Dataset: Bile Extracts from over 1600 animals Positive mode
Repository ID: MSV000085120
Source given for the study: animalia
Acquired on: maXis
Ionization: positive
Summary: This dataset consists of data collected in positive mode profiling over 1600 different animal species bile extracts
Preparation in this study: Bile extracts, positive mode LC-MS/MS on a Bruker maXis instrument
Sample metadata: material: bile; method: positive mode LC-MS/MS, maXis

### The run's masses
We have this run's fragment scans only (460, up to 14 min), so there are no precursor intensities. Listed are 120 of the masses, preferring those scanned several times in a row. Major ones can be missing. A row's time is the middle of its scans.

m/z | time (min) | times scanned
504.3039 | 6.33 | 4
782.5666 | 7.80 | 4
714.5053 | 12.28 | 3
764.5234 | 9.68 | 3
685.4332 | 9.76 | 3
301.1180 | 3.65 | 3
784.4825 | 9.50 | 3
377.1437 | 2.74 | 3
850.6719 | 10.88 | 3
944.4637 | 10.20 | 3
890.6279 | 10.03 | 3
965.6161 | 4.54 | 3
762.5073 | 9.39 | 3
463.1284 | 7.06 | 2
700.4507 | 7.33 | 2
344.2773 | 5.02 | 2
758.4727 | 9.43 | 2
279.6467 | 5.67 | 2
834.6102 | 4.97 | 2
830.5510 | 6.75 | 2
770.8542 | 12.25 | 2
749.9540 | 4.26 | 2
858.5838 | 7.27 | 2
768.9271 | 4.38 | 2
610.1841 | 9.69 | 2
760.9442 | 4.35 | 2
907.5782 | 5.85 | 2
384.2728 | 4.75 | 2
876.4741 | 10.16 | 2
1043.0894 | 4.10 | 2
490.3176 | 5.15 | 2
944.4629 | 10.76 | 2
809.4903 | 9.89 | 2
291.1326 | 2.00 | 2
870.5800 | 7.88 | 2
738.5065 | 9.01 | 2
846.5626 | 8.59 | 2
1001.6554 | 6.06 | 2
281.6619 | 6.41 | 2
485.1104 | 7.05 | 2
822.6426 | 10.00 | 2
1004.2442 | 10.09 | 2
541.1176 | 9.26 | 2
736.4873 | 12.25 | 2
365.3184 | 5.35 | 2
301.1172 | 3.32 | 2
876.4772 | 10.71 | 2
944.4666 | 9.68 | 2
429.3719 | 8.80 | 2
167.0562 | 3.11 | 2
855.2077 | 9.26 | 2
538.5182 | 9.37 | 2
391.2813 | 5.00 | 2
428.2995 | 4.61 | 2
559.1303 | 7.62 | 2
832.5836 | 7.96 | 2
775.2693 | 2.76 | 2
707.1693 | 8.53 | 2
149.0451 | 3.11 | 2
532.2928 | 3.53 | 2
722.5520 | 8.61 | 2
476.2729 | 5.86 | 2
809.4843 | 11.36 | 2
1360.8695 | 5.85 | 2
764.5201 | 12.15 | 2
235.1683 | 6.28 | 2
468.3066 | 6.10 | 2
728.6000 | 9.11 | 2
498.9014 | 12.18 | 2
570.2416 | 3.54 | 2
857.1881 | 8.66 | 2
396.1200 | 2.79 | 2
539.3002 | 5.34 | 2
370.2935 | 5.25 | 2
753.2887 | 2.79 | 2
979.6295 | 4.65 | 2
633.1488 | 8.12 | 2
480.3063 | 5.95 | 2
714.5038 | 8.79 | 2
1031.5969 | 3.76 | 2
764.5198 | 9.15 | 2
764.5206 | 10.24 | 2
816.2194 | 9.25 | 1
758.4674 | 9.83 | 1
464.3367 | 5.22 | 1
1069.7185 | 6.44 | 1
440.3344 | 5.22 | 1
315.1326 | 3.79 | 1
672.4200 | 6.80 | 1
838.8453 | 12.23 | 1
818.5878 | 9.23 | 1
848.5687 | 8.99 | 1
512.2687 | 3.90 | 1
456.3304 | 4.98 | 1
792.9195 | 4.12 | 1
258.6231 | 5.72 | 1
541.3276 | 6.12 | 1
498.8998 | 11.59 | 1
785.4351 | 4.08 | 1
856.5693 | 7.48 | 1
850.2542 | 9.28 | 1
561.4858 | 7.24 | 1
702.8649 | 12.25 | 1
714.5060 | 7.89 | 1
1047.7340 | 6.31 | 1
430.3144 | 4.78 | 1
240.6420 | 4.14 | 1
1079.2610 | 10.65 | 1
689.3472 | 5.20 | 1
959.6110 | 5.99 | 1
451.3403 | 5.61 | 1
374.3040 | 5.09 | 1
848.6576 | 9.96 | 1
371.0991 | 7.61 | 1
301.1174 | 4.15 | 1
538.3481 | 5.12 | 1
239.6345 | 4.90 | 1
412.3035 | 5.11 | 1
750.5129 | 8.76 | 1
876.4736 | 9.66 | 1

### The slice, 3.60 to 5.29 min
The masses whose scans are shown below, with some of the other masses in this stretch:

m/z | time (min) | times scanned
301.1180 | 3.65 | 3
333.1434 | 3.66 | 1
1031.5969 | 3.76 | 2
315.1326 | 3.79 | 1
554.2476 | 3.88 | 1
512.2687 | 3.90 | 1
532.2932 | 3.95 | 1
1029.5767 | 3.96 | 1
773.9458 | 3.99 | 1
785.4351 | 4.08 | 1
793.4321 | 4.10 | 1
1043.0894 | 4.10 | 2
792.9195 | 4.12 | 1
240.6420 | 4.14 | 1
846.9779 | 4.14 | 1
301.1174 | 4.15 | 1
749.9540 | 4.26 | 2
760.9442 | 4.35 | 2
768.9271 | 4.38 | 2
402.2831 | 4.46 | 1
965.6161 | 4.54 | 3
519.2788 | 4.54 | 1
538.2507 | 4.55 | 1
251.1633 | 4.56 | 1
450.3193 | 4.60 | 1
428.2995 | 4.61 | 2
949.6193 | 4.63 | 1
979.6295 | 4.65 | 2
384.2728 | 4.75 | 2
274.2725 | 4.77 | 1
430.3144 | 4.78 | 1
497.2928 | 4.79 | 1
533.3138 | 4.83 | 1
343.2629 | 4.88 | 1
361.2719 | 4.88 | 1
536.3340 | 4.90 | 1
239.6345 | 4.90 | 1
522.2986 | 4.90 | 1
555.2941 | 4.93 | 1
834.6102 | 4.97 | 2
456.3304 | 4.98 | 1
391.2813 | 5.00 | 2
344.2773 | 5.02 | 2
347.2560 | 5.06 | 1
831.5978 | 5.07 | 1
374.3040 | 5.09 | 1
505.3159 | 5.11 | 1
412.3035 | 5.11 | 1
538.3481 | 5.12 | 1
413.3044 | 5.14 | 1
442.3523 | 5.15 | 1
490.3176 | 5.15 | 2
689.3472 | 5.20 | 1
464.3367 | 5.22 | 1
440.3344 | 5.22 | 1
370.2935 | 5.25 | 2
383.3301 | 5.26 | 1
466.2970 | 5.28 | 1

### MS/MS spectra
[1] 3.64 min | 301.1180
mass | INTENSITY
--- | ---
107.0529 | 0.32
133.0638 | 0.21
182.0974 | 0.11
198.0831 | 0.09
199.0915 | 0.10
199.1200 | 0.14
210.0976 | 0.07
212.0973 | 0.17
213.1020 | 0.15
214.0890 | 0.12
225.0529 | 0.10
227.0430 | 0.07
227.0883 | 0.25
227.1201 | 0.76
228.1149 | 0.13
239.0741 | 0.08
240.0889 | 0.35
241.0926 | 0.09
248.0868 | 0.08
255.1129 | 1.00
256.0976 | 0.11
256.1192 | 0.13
C16H17N2O4+; most likely C16H16N2O4 as [M+H]+. No structure assigned. Estimated probability 0.78.
Assigned peaks:
256.0976 C15H14NO3+ loss of CH3NO
255.1129 C15H15N2O2+ loss of CH2O2
227.1201 C14H15N2O+ loss of C2H2O3
225.0529 C14H9O3+ loss of C2H8N2O
213.1020 C13H13N2O+ loss of C3H4O3
182.0974 C13H12N+
133.0638 C9H9O+

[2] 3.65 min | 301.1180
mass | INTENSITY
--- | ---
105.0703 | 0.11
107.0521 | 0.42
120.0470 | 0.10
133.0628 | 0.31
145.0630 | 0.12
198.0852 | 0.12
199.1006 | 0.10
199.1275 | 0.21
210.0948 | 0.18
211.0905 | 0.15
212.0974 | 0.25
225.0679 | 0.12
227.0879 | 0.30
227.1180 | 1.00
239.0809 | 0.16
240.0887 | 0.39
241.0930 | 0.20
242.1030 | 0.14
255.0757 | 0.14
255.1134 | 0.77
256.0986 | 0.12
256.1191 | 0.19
C16H17N2O4+; most likely C16H16N2O4 as [M+H]+. No structure assigned. Estimated probability 0.77.
Assigned peaks:
256.0986 C15H14NO3+ loss of CH3NO
255.1134 C15H15N2O2+ loss of CH2O2
255.0757 C14H11N2O3+ loss of C2H6O
239.0809 C14H11N2O2+ loss of C2H6O2
227.1180 C14H15N2O+ loss of C2H2O3
225.0679 C13H9N2O2+ loss of C3H8O2
105.0703 C8H9+

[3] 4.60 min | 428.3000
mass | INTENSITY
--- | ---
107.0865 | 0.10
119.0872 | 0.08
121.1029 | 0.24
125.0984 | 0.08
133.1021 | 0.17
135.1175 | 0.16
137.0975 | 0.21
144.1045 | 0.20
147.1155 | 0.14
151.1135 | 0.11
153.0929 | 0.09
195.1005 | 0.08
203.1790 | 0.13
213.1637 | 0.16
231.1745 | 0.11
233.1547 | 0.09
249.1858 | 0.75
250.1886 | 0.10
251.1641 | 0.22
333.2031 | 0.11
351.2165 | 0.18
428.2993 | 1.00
Ion formula C23H42NO6+; adduct and structure open. A better scan would help confirm this. Estimated probability 0.96.
Assigned peaks:
428.2993 precursor
351.2165 C20H31O5+
251.1641 C15H23O3+
249.1858 C16H25O2+
233.1547 C15H21O2+
231.1745 C16H23O+
213.1637 C16H21+
203.1790 C15H23+
195.1005 C11H15O3+
151.1135 C10H15O+
147.1155 C11H15+
137.0975 C9H13O+
135.1175 C10H15+
133.1021 C10H13+
121.1029 C9H13+
119.0872 C9H11+
107.0865 C8H11+

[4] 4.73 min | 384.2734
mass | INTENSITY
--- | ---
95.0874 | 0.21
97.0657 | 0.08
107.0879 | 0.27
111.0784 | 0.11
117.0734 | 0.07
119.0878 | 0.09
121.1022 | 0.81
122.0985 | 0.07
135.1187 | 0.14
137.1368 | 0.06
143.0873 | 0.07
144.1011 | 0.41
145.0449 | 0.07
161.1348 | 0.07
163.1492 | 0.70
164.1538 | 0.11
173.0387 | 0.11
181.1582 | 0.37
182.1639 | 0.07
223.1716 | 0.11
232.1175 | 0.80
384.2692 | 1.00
By mass alone: 163.1492 C12H19+, 135.1187 C10H15+, 121.1022 C9H13+.

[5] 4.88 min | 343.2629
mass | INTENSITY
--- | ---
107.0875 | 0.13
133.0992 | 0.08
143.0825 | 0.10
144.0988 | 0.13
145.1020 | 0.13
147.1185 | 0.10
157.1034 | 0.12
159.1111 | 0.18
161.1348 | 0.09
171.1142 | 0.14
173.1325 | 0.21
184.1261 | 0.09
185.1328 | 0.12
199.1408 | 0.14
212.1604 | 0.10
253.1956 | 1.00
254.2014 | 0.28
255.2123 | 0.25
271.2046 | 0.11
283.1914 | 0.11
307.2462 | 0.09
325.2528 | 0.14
Tentative composition C23H35O2+. Estimated probability 0.80.
Chance of each structure for C23H34O2 [M+H]+:
CC=C1CCC2C3CCC4CC(OC(C)=O)CCC4(C)C3=CCC12C: 10%
CC12CCC(O)CC1=CCC1C2CCC2(C)C1CC1CCCC(=O)C12: 6%
C=CC(C=O)C1CCC2C3CC=C4CC(O)CCC4(C)C3CCC12C: 4%
other: 80%
Assigned peaks:
325.2528 C23H33O+ loss of H2O
271.2046 C19H27O+ loss of C4H8O
255.2123 C19H27+ loss of C4H8O2
253.1956 C19H25+ loss of C4H10O2
185.1328 C14H17+
173.1325 C13H17+
147.1185 C11H15+
145.1020 C11H13+

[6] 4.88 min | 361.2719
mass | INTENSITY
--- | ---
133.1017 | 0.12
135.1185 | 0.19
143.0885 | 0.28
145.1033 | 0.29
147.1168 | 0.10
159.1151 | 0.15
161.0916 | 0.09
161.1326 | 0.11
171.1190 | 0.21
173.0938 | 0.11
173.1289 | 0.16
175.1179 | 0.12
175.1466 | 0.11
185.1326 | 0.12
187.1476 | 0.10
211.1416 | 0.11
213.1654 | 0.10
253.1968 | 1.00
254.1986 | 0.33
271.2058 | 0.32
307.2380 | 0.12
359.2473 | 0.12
Tentative composition C23H37O3+. Some main peaks are unassigned, so the spectrum may be mixed.

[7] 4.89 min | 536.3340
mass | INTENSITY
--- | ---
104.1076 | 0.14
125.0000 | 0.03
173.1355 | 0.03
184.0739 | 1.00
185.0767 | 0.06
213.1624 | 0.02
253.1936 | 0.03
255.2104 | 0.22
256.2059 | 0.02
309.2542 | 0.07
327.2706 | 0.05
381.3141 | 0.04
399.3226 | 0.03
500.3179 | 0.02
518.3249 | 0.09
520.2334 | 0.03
C26H51NO8P+; most likely C26H50NO8P as [M+H]+. No structure assigned. Estimated probability 0.93.
Assigned peaks:
518.3249 C26H49NO7P+ loss of H2O
381.3141 C20H46O4P+
327.2706 C23H35O+
309.2542 C16H38O3P+
255.2104 C19H27+
104.1076 C5H14NO+

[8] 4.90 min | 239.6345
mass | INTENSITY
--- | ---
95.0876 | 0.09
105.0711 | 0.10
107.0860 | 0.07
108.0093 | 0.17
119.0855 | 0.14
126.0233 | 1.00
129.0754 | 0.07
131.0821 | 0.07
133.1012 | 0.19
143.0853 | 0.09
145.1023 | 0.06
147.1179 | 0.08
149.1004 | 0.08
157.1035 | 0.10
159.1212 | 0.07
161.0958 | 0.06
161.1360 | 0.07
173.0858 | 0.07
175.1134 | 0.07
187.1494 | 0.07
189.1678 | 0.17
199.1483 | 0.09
Unknown.

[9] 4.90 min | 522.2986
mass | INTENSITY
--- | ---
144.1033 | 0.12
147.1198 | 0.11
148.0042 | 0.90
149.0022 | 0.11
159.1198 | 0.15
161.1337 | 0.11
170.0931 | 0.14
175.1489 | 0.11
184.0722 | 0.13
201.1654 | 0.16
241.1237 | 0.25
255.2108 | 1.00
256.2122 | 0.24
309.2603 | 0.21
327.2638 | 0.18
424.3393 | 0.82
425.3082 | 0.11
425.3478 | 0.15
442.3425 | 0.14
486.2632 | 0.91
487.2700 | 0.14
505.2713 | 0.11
Neutral losses: NH3 to 505.2713, SO3 to 442.3425. By mass alone: 161.1337 C12H17+, 144.1033 C7H14NO2+.

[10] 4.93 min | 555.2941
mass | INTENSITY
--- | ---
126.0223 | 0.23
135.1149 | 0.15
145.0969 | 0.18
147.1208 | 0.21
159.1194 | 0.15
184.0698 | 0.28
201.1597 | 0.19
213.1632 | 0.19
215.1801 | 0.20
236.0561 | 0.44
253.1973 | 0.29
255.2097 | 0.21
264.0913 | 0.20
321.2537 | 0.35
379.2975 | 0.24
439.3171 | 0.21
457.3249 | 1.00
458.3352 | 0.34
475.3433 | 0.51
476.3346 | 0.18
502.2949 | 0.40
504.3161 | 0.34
C27H48NaO8S+; most likely C27H48O8S as [M+Na]+. No structure assigned. Estimated probability 0.71. Class: Steroids and steroid derivatives. A better scan would help confirm this.
Assigned peaks:
475.3433 C27H48NaO5+ loss of SO3
215.1801 C16H23+
159.1194 C9H19S+
147.1208 C8H19S+

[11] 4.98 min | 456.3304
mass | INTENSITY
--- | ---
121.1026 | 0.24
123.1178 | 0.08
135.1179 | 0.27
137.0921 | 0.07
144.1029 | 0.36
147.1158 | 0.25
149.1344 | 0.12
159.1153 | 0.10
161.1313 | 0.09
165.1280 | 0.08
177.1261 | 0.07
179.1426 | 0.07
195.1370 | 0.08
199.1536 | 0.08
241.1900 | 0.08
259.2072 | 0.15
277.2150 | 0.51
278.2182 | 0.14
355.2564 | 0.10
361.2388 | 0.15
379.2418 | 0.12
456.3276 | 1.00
By mass alone: 135.1179 C10H15+, 123.1178 C9H15+, 121.1026 C9H13+.

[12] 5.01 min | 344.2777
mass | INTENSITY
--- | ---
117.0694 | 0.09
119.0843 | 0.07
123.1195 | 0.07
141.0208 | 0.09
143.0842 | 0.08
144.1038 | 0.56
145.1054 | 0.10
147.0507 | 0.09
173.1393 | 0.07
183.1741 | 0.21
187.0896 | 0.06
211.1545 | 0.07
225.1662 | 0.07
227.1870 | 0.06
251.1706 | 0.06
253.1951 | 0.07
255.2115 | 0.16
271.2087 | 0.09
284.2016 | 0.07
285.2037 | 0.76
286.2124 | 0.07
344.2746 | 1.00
Neutral losses: C3H9N to 285.2037. Candidate ion formulas, none certain: C19H38NO4+, score 0.55. If C19H38NO4+: fragments: 285.2037 C16H29O4+, 255.2115 C19H27+, 183.1741 C12H23O+, 144.1038 C7H14NO2+, 143.0842 C11H11+, 119.0843 C9H11+, 117.0694 C9H9+.

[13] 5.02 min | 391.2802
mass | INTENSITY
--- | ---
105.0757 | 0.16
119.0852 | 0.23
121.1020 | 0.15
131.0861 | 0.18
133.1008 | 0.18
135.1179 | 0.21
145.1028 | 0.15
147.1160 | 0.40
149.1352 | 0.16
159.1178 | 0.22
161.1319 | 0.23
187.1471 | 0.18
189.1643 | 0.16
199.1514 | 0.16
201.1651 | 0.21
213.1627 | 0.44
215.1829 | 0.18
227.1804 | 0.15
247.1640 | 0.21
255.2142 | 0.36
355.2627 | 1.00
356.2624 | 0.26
C24H39O4+; most likely C24H38O4 as [M+H]+. No structure assigned. A better scan would help confirm this. Estimated probability 0.72.
Chance of each structure for C24H38O4 [M+H]+:
CC(CCC(=O)O)C1CCC2C3CC(=O)C4CC(O)CCC4(C)C3CCC12C: 5%
3a,7k-chenodeoxy-cholic-acid, CC(CCC(=O)O)C1CCC2C3C(=O)CC4CC(O)CCC4(C)C3CCC12C: 5%
other: 90%
Assigned peaks:
355.2627 C24H35O2+ loss of 2 H2O
227.1804 C17H23+
213.1627 C16H21+
201.1651 C15H21+
189.1643 C14H21+
187.1471 C14H19+
161.1319 C12H17+
159.1178 C12H15+
147.1160 C11H15+
145.1028 C11H13+
135.1179 C10H15+
133.1008 C10H13+
131.0861 C10H11+
121.1020 C9H13+
119.0852 C9H11+

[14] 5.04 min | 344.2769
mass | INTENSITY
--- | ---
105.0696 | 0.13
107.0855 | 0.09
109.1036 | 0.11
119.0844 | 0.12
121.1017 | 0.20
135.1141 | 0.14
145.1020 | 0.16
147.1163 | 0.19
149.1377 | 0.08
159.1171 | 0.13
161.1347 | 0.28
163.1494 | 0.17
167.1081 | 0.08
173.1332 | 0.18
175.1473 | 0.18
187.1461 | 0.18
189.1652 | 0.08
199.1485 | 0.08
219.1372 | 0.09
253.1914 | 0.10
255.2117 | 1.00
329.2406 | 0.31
Tentative composition C19H38NO4+. Estimated probability 0.85. Class: Fatty Acyls. A better scan would help confirm this.
Assigned peaks:
255.2117 C19H27+
189.1652 C14H21+
175.1473 C13H19+
173.1332 C13H17+
167.1081 C10H15O2+
163.1494 C12H19+
159.1171 C12H15+
147.1163 C11H15+
145.1020 C11H13+
121.1017 C9H13+
119.0844 C9H11+
107.0855 C8H11+
105.0696 C8H9+

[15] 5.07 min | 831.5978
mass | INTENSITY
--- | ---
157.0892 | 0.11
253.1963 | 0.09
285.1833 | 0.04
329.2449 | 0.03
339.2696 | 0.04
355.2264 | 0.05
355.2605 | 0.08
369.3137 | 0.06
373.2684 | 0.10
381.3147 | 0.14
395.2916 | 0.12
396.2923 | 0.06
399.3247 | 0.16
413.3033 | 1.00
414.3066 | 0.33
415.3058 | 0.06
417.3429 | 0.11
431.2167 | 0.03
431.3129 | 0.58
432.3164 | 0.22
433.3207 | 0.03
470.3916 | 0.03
Tentative composition C49H83O10+. Estimated probability 0.52.
Assigned peaks:
431.3129 C27H43O4+
413.3033 C27H41O3+
399.3247 C27H43O2+
395.2916 C27H39O2+
381.3147 C27H41O+
369.3137 C26H41O+
355.2605 C24H35O2+
355.2264 C23H31O3+
253.1963 C19H25+

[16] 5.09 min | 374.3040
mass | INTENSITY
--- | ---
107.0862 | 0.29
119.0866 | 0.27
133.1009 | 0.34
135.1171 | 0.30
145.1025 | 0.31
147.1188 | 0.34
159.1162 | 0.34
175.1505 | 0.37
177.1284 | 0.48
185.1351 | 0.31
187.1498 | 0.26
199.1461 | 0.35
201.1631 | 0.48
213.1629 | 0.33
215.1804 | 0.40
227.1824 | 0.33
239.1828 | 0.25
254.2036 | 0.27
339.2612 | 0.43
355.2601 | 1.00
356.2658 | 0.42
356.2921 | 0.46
Tentative composition C24H40NO2+. Estimated probability 0.54.
Assigned peaks:
356.2921 C24H38NO+ loss of H2O
215.1804 C16H23+
213.1629 C16H21+
201.1631 C15H21+
187.1498 C14H19+
177.1284 C12H17O+
159.1162 C12H15+
145.1025 C11H13+
135.1171 C10H15+
133.1009 C10H13+
119.0866 C9H11+
107.0862 C8H11+

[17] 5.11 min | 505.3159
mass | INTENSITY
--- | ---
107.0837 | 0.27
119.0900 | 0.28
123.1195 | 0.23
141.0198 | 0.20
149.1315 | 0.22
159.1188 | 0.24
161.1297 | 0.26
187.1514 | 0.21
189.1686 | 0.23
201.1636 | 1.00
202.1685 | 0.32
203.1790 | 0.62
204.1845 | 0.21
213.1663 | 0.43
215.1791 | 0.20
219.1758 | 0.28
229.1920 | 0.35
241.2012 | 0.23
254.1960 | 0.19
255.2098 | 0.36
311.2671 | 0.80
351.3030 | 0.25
No confident match or formula.

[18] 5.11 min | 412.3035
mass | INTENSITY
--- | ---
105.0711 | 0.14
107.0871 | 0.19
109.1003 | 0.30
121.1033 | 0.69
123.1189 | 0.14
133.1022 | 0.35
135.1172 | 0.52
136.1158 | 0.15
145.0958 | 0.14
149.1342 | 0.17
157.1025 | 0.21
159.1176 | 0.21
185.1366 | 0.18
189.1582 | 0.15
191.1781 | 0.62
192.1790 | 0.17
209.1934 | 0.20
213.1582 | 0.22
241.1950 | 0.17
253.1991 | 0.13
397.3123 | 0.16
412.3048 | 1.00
Tentative composition C23H42NO5+.

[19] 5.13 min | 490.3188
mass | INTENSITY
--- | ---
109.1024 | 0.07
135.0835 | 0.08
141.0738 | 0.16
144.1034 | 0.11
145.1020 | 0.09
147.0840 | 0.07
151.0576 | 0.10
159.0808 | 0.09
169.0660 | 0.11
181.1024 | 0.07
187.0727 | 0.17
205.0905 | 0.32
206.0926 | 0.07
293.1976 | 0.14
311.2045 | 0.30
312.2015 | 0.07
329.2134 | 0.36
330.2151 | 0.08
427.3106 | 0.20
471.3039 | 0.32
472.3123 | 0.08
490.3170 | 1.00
Tentative composition C28H44NO6+. A better scan would help confirm this. Estimated probability 0.77.
Assigned peaks:
490.3170 precursor
329.2134 C21H29O3+
293.1976 C14H29O6+
181.1024 C14H13+
169.0660 C12H9O+
159.0808 C11H11O+
145.1020 C11H13+
144.1034 C7H14NO2+
109.1024 C8H13+

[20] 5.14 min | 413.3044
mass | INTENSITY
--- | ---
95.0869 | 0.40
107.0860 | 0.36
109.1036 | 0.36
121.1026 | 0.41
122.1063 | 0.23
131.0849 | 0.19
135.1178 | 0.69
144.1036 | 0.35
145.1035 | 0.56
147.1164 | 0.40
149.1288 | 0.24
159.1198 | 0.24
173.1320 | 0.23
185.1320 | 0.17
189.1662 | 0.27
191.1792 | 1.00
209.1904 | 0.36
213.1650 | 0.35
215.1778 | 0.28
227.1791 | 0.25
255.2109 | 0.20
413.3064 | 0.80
Tentative composition C27H41O3+. Estimated probability 0.80.
Assigned peaks:
413.3064 precursor
255.2109 C19H27+
227.1791 C17H23+
215.1778 C16H23+
213.1650 C16H21+
209.1904 C14H25O+
191.1792 C14H23+
185.1320 C14H17+
173.1320 C13H17+
147.1164 C11H15+
135.1178 C10H15+
131.0849 C10H11+
121.1026 C9H13+
107.0860 C8H11+
95.0869 C7H11+

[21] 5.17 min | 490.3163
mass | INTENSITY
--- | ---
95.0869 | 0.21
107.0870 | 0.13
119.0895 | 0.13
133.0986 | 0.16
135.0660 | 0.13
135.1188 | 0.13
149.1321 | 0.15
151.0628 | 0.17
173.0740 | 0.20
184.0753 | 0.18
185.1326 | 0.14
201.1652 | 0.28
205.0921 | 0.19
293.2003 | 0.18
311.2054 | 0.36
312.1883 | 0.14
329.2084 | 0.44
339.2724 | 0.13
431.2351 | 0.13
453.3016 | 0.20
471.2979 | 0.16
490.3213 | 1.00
By mass alone: 107.0870 C8H11+, 95.0869 C7H11+.

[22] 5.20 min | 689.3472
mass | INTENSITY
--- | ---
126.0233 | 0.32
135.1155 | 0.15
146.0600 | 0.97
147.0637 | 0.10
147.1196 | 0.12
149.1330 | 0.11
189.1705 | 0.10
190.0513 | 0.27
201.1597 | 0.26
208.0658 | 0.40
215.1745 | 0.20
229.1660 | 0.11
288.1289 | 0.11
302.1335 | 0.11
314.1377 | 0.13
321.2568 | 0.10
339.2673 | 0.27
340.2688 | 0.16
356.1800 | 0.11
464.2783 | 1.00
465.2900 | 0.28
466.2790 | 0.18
By mass alone: 149.1330 C11H17+.

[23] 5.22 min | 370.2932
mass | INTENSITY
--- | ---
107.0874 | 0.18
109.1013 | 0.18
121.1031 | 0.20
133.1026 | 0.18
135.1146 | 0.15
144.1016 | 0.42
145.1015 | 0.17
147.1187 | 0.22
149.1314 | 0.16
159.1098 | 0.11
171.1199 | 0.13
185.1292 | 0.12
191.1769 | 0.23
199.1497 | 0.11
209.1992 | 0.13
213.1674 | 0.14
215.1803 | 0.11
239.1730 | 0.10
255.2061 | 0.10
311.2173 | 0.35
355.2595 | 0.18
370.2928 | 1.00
Tentative composition C21H40NO4+.

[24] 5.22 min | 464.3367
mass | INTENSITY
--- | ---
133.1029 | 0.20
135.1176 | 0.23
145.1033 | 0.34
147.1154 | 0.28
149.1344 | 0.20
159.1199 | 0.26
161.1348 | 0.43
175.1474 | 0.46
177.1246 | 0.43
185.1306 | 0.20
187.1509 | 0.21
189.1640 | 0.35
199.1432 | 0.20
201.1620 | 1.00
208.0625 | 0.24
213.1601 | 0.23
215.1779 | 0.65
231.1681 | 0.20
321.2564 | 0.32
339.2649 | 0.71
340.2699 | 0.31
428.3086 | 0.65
Ion formula C27H46NO5+; adduct and structure open. A better scan would help confirm this.

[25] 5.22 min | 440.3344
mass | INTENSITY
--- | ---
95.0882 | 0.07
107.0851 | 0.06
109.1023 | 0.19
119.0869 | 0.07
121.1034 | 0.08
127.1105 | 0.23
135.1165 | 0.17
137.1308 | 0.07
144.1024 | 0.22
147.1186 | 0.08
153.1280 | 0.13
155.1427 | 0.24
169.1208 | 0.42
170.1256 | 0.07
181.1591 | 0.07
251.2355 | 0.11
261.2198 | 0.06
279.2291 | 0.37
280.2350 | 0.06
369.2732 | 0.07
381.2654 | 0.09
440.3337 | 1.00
Tentative composition C25H46NO5+. This ion alone may not settle the call. Estimated probability 0.78.
Assigned peaks:
440.3337 precursor
381.2654 C22H37O5+ loss of C3H9N
261.2198 C18H29O+
251.2355 C17H31O+
181.1591 C12H21O+
155.1427 C10H19O+
153.1280 C10H17O+
147.1186 C11H15+
135.1165 C10H15+
127.1105 C8H15O+
119.0869 C9H11+
109.1023 C8H13+
107.0851 C8H11+

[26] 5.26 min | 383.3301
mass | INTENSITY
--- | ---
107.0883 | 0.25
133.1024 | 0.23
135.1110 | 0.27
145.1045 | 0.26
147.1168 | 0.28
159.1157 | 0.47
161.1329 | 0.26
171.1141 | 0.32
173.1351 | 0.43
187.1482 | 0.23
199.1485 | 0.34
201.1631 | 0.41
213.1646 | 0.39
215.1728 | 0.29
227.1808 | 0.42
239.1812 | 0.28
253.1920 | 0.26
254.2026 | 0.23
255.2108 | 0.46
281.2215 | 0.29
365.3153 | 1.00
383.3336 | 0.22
Ion formula C27H43O+; adduct and structure open. Estimated probability 0.99.
Chance of each structure for C27H42O [M+H]+:
7-dehydrodesmosterol, CC(C)=CCCC(C)C1CCC2C3=CC=C4CC(O)CCC4(C)C3CCC21C: 11%
C=C(C)CCCC(C)C1CCC2C3=CC=C4CC(O)CCC4(C)C3CCC21C: 9%
C=C(C)CC=CC(C)C1CCC2C3CC=C4CC(O)CCC4(C)C3CCC12C: 7%
5,7,22-Cholestatrien-3beta-ol, CC(C)CC=CC(C)C1CCC2C3=CC=C4CC(O)CCC4(C)C3CCC21C: 6%
zymosterone, CC(C)=CCCC(C)C1CCC2C3=C(CCC21C)C1(C)CCC(=O)CC1CC3: 3%
other: 64%
Assigned peaks:
383.3336 precursor
255.2108 C19H27+
239.1812 C18H23+
227.1808 C17H23+
213.1646 C16H21+
201.1631 C15H21+
199.1485 C15H19+
187.1482 C14H19+
161.1329 C12H17+
159.1157 C12H15+
147.1168 C11H15+
133.1024 C10H13+

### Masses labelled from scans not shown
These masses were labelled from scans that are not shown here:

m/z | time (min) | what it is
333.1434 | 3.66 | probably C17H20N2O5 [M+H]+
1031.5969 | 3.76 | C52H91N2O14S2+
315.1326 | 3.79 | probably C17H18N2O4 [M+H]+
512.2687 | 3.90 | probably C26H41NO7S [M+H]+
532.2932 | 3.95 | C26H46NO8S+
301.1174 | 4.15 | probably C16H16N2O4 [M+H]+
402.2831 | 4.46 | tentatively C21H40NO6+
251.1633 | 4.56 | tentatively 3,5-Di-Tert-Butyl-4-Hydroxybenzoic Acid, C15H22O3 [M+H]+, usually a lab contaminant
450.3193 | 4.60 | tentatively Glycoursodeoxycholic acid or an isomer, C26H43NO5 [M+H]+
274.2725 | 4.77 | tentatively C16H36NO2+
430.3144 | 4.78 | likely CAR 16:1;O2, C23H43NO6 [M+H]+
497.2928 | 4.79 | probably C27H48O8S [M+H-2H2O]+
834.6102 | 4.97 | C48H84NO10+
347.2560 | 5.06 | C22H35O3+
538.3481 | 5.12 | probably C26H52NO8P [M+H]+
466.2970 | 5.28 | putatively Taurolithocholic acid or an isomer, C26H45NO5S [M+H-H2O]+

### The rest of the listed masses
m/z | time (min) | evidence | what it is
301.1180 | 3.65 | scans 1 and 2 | probably C16H16N2O4 [M+H]+
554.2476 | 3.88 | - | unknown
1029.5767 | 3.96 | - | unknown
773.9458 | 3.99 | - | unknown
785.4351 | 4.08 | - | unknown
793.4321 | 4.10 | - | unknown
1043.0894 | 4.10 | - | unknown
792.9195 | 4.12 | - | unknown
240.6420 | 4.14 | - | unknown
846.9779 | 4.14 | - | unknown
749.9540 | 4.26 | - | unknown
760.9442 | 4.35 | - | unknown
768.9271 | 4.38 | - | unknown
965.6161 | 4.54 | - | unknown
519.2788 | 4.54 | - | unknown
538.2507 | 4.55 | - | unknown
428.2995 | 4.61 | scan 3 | probably C23H42NO6+
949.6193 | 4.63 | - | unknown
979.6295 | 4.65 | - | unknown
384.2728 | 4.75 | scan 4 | unknown
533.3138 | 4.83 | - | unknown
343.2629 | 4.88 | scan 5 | tentatively C23H35O2+
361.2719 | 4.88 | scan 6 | tentatively C23H37O3+ (the spectrum may be mixed)
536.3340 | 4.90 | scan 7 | probably C26H50NO8P [M+H]+
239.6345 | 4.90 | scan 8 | unknown
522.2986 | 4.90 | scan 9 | unknown
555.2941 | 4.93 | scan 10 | probably C27H48O8S [M+Na]+
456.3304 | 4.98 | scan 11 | unknown
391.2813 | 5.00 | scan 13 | probably C24H38O4 [M+H]+
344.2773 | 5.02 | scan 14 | tentatively C19H38NO4+
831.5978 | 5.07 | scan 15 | tentatively C49H83O10+
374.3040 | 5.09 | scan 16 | tentatively C24H40NO2+
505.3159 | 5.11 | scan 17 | unknown
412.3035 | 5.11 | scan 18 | tentatively C23H42NO5+
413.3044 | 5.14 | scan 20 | tentatively C27H41O3+
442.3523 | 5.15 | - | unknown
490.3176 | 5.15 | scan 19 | tentatively C28H44NO6+
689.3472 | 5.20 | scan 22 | unknown
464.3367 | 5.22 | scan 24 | probably C27H46NO5+
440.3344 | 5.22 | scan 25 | tentatively C25H46NO5+
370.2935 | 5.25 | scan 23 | tentatively C21H40NO4+
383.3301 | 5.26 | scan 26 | C27H43O+